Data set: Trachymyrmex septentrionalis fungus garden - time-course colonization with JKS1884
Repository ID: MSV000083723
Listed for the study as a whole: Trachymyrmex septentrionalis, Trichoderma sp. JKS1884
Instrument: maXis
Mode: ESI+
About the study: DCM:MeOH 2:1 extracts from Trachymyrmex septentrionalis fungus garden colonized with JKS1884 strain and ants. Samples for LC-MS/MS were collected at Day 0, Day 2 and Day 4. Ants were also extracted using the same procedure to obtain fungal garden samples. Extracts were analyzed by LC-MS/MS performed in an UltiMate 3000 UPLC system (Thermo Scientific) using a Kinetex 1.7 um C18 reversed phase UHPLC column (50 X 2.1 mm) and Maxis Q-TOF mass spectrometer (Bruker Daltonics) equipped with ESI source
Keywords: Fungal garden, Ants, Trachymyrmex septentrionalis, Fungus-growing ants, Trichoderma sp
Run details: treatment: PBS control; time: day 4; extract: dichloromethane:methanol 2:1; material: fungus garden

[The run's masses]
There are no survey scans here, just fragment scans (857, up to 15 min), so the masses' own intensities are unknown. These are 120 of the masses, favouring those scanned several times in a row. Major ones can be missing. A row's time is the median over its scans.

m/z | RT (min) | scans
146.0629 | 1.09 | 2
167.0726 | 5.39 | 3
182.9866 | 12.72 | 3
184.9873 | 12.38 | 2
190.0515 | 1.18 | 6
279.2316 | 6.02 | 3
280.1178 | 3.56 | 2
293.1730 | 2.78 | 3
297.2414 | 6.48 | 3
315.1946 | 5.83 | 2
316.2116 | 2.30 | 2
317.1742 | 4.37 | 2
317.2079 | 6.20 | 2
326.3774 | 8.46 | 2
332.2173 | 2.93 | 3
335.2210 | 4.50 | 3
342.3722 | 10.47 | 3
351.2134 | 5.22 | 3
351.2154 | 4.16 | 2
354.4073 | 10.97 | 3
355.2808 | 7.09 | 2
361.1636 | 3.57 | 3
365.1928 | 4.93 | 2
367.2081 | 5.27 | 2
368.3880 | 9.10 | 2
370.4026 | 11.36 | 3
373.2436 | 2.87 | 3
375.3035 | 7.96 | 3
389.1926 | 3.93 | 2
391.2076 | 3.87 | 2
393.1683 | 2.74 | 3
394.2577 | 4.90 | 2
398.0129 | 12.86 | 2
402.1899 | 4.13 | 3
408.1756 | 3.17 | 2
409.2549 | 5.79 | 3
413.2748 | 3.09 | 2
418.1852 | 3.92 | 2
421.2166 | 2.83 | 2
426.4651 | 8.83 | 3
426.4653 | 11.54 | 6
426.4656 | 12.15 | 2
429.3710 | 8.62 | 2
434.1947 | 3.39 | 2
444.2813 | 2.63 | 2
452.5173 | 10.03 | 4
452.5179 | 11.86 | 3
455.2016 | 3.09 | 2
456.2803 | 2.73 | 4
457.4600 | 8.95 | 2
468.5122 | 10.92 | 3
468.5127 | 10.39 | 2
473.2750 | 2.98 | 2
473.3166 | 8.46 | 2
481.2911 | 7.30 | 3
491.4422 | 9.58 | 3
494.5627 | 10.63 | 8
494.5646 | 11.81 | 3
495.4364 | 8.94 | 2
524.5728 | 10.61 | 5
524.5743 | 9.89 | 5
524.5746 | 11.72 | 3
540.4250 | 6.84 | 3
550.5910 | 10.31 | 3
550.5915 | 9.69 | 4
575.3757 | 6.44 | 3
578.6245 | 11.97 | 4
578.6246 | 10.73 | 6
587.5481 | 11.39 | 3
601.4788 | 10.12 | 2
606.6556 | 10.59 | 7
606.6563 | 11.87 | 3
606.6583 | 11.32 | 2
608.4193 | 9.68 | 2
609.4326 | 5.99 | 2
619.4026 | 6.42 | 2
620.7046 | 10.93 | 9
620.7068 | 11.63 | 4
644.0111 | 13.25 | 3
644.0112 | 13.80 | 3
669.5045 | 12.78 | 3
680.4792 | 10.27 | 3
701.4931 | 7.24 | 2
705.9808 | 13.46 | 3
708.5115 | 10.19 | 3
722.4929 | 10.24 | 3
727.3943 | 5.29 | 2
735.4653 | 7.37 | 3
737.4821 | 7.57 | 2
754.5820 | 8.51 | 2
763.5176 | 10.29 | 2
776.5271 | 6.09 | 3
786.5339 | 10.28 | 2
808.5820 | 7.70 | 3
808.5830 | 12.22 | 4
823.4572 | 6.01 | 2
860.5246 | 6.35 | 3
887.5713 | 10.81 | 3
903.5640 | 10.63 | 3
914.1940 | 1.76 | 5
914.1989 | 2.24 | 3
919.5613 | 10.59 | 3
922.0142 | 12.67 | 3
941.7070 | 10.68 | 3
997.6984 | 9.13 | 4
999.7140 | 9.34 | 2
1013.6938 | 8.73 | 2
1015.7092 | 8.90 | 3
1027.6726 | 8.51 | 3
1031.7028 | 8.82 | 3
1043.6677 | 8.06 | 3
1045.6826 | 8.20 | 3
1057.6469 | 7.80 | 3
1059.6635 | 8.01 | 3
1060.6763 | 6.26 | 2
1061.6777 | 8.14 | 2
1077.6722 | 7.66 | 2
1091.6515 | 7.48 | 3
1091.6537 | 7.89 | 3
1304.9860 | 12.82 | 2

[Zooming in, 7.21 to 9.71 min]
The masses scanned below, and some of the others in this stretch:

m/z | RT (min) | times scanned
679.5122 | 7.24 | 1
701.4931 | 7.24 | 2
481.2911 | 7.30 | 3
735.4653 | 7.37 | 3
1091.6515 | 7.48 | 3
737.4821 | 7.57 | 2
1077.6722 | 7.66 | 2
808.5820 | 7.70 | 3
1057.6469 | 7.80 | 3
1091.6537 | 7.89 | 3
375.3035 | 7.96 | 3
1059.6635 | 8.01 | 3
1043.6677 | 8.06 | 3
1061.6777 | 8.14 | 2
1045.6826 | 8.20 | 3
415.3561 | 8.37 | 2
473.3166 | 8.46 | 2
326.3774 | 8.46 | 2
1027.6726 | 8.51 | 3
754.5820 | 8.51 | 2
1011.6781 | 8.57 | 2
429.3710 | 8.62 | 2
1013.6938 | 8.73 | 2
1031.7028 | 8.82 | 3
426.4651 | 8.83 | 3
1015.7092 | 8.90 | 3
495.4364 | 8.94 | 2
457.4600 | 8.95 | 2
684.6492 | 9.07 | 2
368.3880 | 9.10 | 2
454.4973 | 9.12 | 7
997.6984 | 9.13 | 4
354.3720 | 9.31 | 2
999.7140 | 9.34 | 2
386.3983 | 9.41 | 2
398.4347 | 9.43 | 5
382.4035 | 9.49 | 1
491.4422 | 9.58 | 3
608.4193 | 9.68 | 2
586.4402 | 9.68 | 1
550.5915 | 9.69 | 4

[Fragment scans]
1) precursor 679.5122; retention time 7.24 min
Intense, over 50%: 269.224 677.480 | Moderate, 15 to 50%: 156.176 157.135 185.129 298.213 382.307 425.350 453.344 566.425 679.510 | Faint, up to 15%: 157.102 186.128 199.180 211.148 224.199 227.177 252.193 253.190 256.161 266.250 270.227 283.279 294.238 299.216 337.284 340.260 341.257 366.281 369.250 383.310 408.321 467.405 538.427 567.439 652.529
Fragments with one fitting formula: 157.102 C12H13+, 156.176 C10H22N+.

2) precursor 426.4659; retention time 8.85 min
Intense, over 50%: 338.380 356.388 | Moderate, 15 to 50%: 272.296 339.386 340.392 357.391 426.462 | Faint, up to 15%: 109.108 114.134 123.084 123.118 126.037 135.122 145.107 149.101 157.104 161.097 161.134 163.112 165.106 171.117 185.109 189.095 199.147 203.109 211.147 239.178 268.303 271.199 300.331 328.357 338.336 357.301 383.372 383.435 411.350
Ion formula probably C28H60NO+.

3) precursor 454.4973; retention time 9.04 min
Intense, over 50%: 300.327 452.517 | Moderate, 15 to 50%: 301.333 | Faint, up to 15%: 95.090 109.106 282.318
Ion formula probably C30H64NO+.
Peak formulas, by exact mass:
  m/z 282.318 C19H40N+
  m/z 300.327 C19H42NO+

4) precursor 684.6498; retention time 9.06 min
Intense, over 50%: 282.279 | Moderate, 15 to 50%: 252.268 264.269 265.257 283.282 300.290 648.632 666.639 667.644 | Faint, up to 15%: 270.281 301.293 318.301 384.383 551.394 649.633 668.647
A weak lead: Cer 42:0;O4, C42H85NO5, [M+H]+.
Peak formulas, by exact mass:
  m/z 264.269 C18H34N+
  m/z 270.281 C17H36NO+
  m/z 282.279 C18H36NO+
  m/z 300.290 C18H38NO2+
  m/z 318.301 C18H40NO3+
  m/z 384.383 C24H50NO2+
  m/z 648.632 C42H82NO3+
  m/z 666.639 C42H84NO4+

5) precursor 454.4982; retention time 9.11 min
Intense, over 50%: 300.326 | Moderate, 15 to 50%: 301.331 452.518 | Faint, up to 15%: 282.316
Ion formula probably C30H64NO+.
Peak formulas, by exact mass:
  m/z 282.316 C19H40N+
  m/z 300.326 C19H42NO+

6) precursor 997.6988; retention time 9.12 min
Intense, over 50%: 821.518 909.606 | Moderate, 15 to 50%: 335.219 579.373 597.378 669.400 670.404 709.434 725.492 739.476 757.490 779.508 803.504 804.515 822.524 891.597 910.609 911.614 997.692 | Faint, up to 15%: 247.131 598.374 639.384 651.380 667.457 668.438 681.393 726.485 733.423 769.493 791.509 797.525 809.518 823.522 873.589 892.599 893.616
Ion formula probably C61H99NaO7P+. Another ion of the same compound would help confirm this.

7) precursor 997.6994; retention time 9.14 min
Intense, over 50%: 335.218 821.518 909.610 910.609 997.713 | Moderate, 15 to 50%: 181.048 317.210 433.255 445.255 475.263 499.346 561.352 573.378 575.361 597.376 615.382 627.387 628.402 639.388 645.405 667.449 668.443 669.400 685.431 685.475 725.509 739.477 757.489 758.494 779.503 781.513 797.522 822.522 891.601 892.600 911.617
Ion formula probably C61H99NaO7P+. Another ion of the same compound would help confirm this.

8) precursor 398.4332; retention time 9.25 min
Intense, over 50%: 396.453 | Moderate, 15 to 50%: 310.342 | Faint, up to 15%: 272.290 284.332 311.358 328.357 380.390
Ion formula probably C26H56NO+. Much of the strong signal is not assigned to this ion.

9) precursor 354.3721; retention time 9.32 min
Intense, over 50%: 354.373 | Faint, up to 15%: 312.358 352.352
Composition C23H48NO+; not identified further. A better scan would help confirm this.

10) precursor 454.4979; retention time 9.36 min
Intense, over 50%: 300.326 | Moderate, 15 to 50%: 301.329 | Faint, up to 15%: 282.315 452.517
Ion formula probably C30H64NO+.
Peak formulas, by exact mass:
  m/z 300.326 C19H42NO+

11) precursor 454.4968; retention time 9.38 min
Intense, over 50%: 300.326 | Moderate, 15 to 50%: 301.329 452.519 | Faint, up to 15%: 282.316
Ion formula probably C30H64NO+.
Peak formulas, by exact mass:
  m/z 282.316 C19H40N+
  m/z 300.326 C19H42NO+

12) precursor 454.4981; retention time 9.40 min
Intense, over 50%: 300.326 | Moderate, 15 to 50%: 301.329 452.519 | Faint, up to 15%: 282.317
Ion formula probably C30H64NO+.
Peak formulas, by exact mass:
  m/z 282.317 C19H40N+
  m/z 300.326 C19H42NO+

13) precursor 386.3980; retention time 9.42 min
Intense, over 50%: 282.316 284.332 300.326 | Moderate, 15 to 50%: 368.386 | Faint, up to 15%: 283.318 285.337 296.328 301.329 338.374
Ion formula probably C24H52NO2+. Another ion of the same compound would help confirm this.
Peak formulas, by exact mass:
  m/z 282.316 C19H40N+
  m/z 284.332 C19H42N+

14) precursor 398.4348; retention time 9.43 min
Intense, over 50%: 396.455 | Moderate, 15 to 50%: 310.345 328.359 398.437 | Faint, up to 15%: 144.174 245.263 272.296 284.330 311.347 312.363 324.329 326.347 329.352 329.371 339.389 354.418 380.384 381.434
Ion formula probably C26H56NO+.

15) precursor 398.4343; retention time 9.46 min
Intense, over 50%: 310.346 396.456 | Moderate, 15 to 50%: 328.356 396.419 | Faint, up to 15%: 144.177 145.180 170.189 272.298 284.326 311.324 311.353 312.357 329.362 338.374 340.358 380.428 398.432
Ion formula probably C26H56NO+. A better scan would help confirm this.

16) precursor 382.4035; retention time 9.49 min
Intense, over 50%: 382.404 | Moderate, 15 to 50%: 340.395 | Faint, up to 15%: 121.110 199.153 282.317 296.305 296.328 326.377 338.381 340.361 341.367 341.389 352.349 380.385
Ion formula probably C25H52NO+. A better scan would help confirm this.
Peak formulas, by exact mass:
  m/z 282.317 C19H40N+
  m/z 338.381 C23H48N+
  m/z 340.361 C22H46NO+
  m/z 340.395 C23H50N+
  m/z 382.404 C25H52NO+ precursor

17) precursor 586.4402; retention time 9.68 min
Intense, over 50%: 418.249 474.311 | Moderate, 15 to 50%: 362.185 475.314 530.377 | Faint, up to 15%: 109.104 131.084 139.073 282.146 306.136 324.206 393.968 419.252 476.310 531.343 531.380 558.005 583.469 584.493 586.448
Ion formula probably C36H61NO3P+. A better scan would help confirm this.

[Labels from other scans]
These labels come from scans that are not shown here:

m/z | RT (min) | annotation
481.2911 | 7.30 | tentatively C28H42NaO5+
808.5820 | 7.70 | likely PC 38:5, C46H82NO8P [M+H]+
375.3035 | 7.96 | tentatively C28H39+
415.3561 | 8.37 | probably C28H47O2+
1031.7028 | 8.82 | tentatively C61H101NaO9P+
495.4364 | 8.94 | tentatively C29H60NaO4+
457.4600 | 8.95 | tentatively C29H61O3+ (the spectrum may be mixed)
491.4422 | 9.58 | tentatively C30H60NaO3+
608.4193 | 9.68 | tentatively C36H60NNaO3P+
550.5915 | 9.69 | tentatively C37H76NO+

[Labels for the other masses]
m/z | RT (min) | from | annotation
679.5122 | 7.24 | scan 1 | unknown
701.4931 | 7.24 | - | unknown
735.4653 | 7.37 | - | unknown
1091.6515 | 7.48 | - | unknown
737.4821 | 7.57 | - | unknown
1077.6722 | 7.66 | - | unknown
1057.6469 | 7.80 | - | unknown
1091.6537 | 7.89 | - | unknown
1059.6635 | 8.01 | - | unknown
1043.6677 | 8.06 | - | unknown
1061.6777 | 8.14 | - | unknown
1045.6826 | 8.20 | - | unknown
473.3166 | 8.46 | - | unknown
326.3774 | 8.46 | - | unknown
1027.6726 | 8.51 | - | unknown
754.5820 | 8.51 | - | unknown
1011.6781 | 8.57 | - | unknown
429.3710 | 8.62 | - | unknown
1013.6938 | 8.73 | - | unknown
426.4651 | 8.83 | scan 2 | tentatively C28H60NO+
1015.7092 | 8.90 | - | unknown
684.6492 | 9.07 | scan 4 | tentatively Cer 42:0;O4, C42H85NO5 [M+H]+
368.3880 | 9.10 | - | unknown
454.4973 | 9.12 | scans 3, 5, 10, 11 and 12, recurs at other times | tentatively C30H64NO+ (perhaps background, or a peak's tail)
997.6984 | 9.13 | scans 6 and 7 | tentatively C61H99NaO7P+
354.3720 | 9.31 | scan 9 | probably C23H48NO+
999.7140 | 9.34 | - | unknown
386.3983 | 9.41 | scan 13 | tentatively C24H52NO2+
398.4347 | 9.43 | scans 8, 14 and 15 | tentatively C26H56NO+ (the spectrum may be mixed)
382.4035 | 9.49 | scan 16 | tentatively C25H52NO+
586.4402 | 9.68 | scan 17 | tentatively C36H61NO3P+